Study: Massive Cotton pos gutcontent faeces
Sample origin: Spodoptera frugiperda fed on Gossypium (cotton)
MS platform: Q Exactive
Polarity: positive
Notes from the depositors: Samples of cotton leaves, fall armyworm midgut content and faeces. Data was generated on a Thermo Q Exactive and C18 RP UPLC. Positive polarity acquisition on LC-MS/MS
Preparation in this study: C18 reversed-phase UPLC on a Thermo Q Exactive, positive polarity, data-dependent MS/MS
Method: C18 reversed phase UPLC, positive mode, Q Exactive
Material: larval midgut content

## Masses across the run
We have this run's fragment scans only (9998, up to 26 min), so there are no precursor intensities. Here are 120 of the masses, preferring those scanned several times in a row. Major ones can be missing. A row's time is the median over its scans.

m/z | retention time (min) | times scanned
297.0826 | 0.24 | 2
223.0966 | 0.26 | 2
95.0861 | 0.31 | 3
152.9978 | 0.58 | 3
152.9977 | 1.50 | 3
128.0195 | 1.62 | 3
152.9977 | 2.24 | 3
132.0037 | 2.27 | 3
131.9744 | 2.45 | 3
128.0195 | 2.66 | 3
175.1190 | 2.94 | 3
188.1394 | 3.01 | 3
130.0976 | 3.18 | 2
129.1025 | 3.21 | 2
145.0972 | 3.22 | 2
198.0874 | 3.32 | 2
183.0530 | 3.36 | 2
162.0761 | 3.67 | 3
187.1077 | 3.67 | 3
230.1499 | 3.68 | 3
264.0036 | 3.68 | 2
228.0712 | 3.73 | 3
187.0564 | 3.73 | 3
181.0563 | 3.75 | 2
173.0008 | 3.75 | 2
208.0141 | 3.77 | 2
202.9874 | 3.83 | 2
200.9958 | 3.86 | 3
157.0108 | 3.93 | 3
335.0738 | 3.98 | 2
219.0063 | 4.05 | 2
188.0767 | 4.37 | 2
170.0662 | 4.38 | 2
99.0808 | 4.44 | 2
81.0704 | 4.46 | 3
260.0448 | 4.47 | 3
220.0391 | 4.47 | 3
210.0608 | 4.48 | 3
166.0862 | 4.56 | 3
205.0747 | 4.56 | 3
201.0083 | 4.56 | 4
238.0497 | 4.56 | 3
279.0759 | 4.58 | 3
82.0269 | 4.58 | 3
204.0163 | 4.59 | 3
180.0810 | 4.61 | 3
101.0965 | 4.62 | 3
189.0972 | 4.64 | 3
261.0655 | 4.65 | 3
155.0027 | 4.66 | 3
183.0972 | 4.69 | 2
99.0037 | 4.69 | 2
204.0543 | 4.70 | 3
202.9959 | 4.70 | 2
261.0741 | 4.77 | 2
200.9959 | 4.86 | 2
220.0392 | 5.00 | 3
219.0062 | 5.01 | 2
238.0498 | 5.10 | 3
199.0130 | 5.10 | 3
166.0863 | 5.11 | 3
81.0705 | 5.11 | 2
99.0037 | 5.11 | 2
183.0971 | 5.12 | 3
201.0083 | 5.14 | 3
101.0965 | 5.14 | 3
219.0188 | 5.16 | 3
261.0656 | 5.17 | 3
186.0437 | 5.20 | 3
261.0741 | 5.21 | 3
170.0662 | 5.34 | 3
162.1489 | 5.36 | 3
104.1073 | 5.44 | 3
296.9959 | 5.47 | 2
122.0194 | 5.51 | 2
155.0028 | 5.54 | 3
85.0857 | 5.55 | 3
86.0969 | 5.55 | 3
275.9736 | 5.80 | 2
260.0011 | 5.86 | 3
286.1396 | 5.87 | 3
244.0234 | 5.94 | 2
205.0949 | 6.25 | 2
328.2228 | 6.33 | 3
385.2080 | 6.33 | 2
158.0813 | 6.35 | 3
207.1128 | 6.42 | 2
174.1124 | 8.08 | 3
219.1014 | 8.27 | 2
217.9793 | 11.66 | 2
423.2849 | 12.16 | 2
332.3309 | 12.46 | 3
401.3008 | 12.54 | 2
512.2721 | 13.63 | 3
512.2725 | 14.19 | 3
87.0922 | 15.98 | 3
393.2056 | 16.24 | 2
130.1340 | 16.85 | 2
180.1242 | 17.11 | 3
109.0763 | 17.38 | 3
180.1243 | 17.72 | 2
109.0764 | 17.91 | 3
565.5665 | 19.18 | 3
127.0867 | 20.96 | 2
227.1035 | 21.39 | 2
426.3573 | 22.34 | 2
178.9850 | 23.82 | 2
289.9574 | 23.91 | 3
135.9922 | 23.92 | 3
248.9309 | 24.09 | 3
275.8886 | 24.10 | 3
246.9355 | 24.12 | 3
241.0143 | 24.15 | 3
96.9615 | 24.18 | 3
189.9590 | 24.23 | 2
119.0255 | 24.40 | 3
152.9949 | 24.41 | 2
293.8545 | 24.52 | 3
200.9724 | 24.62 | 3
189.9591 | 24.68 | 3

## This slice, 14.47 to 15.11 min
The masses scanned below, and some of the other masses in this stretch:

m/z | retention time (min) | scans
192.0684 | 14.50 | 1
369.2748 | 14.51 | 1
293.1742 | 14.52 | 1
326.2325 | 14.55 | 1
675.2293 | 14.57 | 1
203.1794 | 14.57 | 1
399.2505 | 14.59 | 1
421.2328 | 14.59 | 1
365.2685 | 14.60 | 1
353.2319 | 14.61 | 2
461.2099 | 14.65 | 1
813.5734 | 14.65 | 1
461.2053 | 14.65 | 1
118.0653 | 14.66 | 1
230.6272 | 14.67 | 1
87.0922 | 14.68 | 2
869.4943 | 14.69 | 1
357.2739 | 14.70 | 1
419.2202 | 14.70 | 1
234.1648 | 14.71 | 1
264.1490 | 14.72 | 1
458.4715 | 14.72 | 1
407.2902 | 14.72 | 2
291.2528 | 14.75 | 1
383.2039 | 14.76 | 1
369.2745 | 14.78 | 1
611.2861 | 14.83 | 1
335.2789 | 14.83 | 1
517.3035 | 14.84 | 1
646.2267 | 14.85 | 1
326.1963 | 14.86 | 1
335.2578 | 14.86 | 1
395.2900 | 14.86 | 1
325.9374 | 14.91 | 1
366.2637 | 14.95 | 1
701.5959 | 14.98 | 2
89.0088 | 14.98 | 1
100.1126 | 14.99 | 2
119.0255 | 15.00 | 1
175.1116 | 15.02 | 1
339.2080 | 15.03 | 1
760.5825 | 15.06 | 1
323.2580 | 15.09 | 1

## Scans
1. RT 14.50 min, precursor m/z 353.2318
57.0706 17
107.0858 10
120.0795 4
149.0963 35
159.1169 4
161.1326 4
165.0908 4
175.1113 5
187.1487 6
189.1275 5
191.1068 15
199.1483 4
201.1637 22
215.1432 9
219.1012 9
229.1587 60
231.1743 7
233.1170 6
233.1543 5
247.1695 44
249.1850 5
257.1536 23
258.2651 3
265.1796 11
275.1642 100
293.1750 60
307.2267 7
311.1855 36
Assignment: The ion is C20H33O5+. Confidence 0.98.
Annotated peaks:
57.0706 C4H9+
107.0858 C8H11+
149.0963 C10H13O+
165.0908 C10H13O2+ (C10H20O3 lost)
175.1113 C12H15O+ (C8H18O4 lost)
187.1487 C14H19+ (C6H14O5 lost)
189.1275 C13H17O+ (C7H16O4 lost)
191.1068 C12H15O2+ (C8H18O3 lost)
201.1637 C15H21+ (C5H12O5 lost)
231.1743 C16H23O+ (C4H10O4 lost)
233.1543 C15H21O2+ (C5H12O3 lost)
247.1695 C16H23O2+ (C4H10O3 lost)
249.1850 C16H25O2+ (C4H8O3 lost)
257.1536 C17H21O2+
265.1796 C16H25O3+ (C4H8O2 lost)
275.1642 C17H23O3+
293.1750 C17H25O4+ (C3H8O lost)
307.2267 C19H31O3+ (CH2O2 lost)
311.1855 C17H27O5+ (C3H6 lost)

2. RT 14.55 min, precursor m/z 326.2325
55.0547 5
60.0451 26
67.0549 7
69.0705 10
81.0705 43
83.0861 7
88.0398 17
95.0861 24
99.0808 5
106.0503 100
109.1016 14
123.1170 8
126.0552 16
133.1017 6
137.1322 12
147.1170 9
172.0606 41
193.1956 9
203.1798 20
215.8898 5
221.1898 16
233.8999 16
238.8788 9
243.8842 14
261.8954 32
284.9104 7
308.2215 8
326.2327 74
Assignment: Likely formula C18H31NO4 ([M+H]+, ion C18H32NO4+). Confidence 0.82.
Annotated peaks:
55.0547 C4H7+
60.0451 C2H6NO+
67.0549 C5H7+
69.0705 C5H9+
81.0705 C6H9+
83.0861 C6H11+
88.0398 C3H6NO2+
95.0861 C7H11+
99.0808 C6H11O+
106.0503 C3H8NO3+
109.1016 C8H13+
123.1170 C9H15+
126.0552 C6H8NO2+
133.1017 C10H13+ (C8H19NO4 lost)
137.1322 C10H17+ (C8H15NO4 lost)
147.1170 C11H15+ (C7H17NO4 lost)
172.0606 C7H10NO4+ (C11H22 lost)
193.1956 C14H25+ (C4H7NO4 lost)
203.1798 C15H23+ (C3H9NO4 lost)
221.1898 C15H25O+ (C3H7NO3 lost)
326.2327 C18H32NO4+ precursor

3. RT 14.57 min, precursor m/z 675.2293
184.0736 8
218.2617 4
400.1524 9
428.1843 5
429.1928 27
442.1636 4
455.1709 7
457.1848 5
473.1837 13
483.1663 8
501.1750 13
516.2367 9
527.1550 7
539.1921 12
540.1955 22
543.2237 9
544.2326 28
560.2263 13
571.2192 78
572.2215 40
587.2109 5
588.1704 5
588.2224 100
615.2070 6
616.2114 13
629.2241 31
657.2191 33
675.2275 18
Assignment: Formula only (level 4): C33H29F3N8O5, [M+H]+.
Annotated peaks:
572.2215 C30H28F2N7O3+ (C3H2FNO2 lost)
588.2224 C32H29F3N5O3+ (CHN3O2 lost)
615.2070 C31H26F3N8O3+ (C2H4O2 lost)
616.2114 C31H28F2N7O5+ (C2H2FN lost)
629.2241 C32H28F3N8O3+ (CH2O2 lost)
657.2191 C33H28F3N8O4+ (H2O lost)
675.2275 C33H30F3N8O5+ precursor

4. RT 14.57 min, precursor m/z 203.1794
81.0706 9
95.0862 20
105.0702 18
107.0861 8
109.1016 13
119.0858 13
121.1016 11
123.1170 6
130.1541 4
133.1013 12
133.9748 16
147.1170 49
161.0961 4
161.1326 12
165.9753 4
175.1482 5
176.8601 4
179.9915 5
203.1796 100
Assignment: The ion is C15H23+. Confidence 1.00.
Annotated peaks:
81.0706 C6H9+ (C9H14 lost)
95.0862 C7H11+ (C8H12 lost)
105.0702 C8H9+ (C7H14 lost)
107.0861 C8H11+ (C7H12 lost)
109.1016 C8H13+ (C7H10 lost)
119.0858 C9H11+ (C6H12 lost)
121.1016 C9H13+ (C6H10 lost)
123.1170 C9H15+ (C6H8 lost)
133.1013 C10H13+ (C5H10 lost)
147.1170 C11H15+ (C4H8 lost)
161.1326 C12H17+ (C3H6 lost)
175.1482 C13H19+ (C2H4 lost)
203.1796 C15H23+ precursor

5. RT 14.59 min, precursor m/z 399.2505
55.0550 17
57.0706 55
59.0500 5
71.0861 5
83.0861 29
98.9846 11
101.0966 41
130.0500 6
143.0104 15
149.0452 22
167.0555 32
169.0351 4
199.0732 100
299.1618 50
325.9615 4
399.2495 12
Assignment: Best structure, with high confidence: Tri(butoxyethyl)phosphate, CCCCOCCOP(=O)(OCCOCCCC)OCCOCCCC (C18H39O7P, [M+H]+). Confidence 0.95.
Annotated peaks:
55.0550 C4H7+
57.0706 C4H9+ from *CCCC
59.0500 C3H7O+
71.0861 C5H11+
83.0861 C6H11+
98.9846 H4O4P+
101.0966 C6H13O+ from *CCOCCCC
143.0104 C2H8O5P+
199.0732 C6H16O5P+
299.1618 C12H28O6P+ from *OP(=O)(OCCOCCCC)OCCOCCCC
399.2495 C18H40O7P+ precursor
Chance of each structure for C18H39O7P [M+H]+:
0.95 Tri(butoxyethyl)phosphate, CCCCOCCOP(=O)(OCCOCCCC)OCCOCCCC
0.05 not listed

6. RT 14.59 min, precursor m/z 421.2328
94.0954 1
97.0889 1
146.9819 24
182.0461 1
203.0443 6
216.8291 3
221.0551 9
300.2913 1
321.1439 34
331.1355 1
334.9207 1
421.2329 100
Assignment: Elutes with scan 5, and the two masses fit one molecule, C18H39O7P, as [M+H]+ there and [M+Na]+ here. So this ion is probably C18H39NaO7P+.
Annotated peaks:
146.9819 C2H5NaO4P+
203.0443 C6H13NaO4P+
221.0551 C6H15NaO5P+
321.1439 C12H27NaO6P+ (C6H12O lost)
421.2329 C18H39NaO7P+ precursor
Chance of each structure for C18H39O7P [M+Na]+:
0.17 Tri(butoxyethyl)phosphate, CCCCOCCOP(=O)(OCCOCCCC)OCCOCCCC
0.83 not listed

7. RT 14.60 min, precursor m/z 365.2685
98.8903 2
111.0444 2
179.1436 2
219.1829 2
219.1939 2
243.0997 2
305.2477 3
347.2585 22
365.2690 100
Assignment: The ion is C22H37O4+. Confidence 0.93.
Annotated peaks:
111.0444 C6H7O2+
179.1436 C12H19O+ (C10H18O3 lost)
305.2477 C20H33O2+ (C2H4O2 lost)
347.2585 C22H35O3+ (H2O lost)
365.2690 C22H37O4+ precursor
Chance of each structure for C22H36O4 [M+H]+:
0.12 2,4-dihydroxy-6-pentadecylbenzoic acid, CCCCCCCCCCCCCCCc1cc(O)cc(O)c1C(=O)O
0.04 CCCC12CCCC(O1)C1(C(=O)OC)CCCCCCCCCC2C1=O
0.84 not listed

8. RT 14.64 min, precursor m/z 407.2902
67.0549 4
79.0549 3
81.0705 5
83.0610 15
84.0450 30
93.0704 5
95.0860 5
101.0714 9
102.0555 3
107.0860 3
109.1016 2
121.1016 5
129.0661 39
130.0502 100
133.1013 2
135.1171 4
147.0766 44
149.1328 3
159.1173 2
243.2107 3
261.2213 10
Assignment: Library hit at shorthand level: FA 18:3 amide of glutamine | C23H38N2O4 | [M+H]+. The chain is known only by its carbons and double bonds.
Annotated peaks:
79.0549 C6H7+
81.0705 C6H9+
83.0610 C4H7N2+
84.0450 C4H6NO+
93.0704 C7H9+
95.0860 C7H11+
101.0714 C4H9N2O+
102.0555 C4H8NO2+
107.0860 C8H11+
109.1016 C8H13+
121.1016 C9H13+
129.0661 C5H9N2O2+
130.0502 C5H8NO3+
133.1013 C10H13+
135.1171 C10H15+
147.0766 C5H11N2O3+
149.1328 C11H17+
159.1173 C12H15+
243.2107 C18H27+ (C5H12N2O4 lost)
261.2213 C18H29O+ (C5H10N2O3 lost)

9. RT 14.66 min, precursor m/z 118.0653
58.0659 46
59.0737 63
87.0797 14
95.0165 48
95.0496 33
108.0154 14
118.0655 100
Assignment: The ion is C8H8N+.

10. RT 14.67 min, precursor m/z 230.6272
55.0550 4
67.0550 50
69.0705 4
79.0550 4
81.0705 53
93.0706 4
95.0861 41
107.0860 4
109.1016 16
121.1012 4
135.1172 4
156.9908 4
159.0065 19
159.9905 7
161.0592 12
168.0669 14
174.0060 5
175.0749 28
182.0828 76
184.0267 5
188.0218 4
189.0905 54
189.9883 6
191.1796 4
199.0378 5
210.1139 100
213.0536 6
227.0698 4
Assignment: No confident formula. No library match.

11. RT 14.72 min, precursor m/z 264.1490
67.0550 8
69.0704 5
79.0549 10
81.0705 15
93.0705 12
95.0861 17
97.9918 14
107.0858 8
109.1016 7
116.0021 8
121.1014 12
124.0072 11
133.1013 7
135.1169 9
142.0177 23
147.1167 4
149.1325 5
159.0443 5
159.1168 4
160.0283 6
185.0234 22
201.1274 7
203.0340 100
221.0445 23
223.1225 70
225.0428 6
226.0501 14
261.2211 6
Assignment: Low-mass fragments fit 135.1169 C10H15+, 133.1013 C10H13+, 121.1014 C9H13+, 109.1016 C8H13+, 107.0858 C8H11+, 95.0861 C7H11+, 93.0705 C7H9+, 81.0705 C6H9+, 79.0549 C6H7+, 67.0550 C5H7+. No confident formula. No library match.

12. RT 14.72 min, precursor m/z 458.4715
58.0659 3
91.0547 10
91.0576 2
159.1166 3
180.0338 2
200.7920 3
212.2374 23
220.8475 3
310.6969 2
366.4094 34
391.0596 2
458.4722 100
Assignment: Likely benzyl-didodecyl-methylazanium, CCCCCCCCCCCC[N+](C)(CCCCCCCCCCCC)Cc1ccccc1 or a close isomer (C32H60N, [M]+). Confidence 0.73.
Annotated peaks:
58.0659 C3H8N+
91.0547 C7H7+
159.1166 C12H15+
212.2374 C14H30N+
366.4094 C25H52N+ (C7H8 lost)
458.4722 C32H60N+ precursor

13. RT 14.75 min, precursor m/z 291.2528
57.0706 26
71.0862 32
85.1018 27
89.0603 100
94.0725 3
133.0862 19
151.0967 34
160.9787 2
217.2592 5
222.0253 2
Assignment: Tentatively 2-[2-(2-decoxyethoxy)ethoxy]ethanol, CCCCCCCCCCOCCOCCOCCO or a related isomer (C16H34O4, [M+H]+). Confidence 0.51.
Annotated peaks:
57.0706 C4H9+
71.0862 C5H11+
85.1018 C6H13+
151.0967 C6H15O4+ (C10H20 lost)

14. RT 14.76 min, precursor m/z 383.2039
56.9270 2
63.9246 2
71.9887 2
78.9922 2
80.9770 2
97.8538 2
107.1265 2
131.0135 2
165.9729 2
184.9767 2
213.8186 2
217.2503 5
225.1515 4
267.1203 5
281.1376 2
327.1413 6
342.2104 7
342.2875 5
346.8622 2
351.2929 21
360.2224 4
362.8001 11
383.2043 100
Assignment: Ion formula probably C18H32NaO7+.

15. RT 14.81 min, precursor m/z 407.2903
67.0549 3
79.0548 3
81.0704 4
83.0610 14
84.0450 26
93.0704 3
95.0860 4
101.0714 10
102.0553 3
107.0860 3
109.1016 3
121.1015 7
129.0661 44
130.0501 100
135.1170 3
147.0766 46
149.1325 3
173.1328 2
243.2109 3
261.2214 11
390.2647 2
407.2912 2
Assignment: Lipid FA 18:3 amide of glutamine (C23H38N2O4, [M+H]+), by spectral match. Double-bond position and branching are not determined.
Annotated peaks:
79.0548 C6H7+
81.0704 C6H9+
83.0610 C4H7N2+
84.0450 C4H6NO+
93.0704 C7H9+
95.0860 C7H11+
101.0714 C4H9N2O+
102.0553 C4H8NO2+
107.0860 C8H11+
109.1016 C8H13+
121.1015 C9H13+
129.0661 C5H9N2O2+
130.0501 C5H8NO3+
135.1170 C10H15+
147.0766 C5H11N2O3+
149.1325 C11H17+
173.1328 C13H17+
243.2109 C18H27+ (C5H12N2O4 lost)
261.2214 C18H29O+ (C5H10N2O3 lost)
407.2912 C23H39N2O4+ precursor

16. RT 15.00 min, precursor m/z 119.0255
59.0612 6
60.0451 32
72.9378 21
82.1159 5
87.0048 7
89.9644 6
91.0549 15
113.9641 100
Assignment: Likely inorganic or metal-containing ion. Confidence 0.80.

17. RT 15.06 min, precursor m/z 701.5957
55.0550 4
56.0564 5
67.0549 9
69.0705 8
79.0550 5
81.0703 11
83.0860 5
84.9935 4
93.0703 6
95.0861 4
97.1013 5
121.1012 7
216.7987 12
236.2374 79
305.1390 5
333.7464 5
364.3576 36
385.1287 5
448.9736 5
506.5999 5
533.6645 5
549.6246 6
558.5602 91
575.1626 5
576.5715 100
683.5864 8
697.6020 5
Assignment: Low-mass fragments fit 121.1012 C9H13+, 97.1013 C7H13+, 93.0703 C7H9+, 83.0860 C6H11+, 81.0703 C6H9+, 79.0550 C6H7+, 69.0705 C5H9+, 67.0549 C5H7+. No confident formula. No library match.

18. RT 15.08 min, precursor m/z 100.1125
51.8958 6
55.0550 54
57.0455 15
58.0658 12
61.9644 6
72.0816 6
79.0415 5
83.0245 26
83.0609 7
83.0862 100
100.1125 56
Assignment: Ion formula probably C6H14N+. Possibly formed in the source. Confidence 0.88.
Annotated peaks:
55.0550 C4H7+ (C2H7N lost)
58.0658 C3H8N+ (C3H6 lost)
72.0816 C4H10N+ (C2H4 lost)
83.0862 C6H11+ (NH3 lost)
100.1125 C6H14N+ precursor

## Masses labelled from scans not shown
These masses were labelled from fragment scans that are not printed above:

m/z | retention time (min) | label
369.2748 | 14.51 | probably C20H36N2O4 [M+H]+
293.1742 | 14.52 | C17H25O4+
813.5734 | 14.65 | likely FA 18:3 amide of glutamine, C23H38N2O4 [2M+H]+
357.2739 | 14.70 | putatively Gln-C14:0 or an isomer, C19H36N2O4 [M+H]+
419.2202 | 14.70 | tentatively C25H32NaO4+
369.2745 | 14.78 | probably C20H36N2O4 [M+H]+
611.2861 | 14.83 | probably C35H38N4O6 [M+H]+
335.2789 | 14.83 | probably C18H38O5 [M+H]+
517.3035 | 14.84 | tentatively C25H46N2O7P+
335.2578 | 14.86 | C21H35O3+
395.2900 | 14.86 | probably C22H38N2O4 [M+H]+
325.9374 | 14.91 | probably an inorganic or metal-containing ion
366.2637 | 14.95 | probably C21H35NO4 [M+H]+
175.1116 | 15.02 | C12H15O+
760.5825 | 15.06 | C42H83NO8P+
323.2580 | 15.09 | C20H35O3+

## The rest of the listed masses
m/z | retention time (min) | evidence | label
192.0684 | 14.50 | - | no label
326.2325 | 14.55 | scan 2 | probably C18H31NO4 [M+H]+
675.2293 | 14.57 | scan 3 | probably C33H29F3N8O5 [M+H]+
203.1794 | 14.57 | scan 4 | C15H23+
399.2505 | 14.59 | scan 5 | Tri(butoxyethyl)phosphate, C18H39O7P [M+H]+, usually a lab contaminant
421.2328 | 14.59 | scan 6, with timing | probably [M+Na]+ of the molecule that gives 399.2505 (Tri(butoxyethyl)phosphate), usually a lab contaminant
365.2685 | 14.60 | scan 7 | C22H37O4+
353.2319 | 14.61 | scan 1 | C20H33O5+
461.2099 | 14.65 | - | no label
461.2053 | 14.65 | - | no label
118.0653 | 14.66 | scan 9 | probably C8H8N+
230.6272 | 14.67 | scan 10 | no label
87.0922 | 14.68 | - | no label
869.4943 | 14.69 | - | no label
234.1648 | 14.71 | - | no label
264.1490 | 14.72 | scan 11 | no label
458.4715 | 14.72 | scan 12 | likely benzyl-didodecyl-methylazanium or an isomer, C32H60N [M]+, usually a lab contaminant
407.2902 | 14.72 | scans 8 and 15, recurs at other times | putatively FA 18:3 amide of glutamine, C23H38N2O4 [M+H]+ (perhaps background, or a peak's tail)
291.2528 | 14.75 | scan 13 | tentatively 2-[2-(2-decoxyethoxy)ethoxy]ethanol or an isomer, C16H34O4 [M+H]+, usually a lab contaminant
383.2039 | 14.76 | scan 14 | tentatively C18H32NaO7+
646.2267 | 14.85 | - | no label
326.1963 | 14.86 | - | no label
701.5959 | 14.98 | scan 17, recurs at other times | no label (perhaps background, or a peak's tail)
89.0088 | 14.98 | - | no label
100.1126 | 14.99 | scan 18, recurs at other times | tentatively C6H14N+ (perhaps background, or a peak's tail)
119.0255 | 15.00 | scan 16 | probably an inorganic or metal-containing ion
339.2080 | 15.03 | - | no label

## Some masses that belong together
- At 14.59 min, 2 masses probably come from one molecule, Tri(butoxyethyl)phosphate (C18H39O7P), usually a lab contaminant: 399.2505 [M+H]+ and 421.2328 [M+Na]+.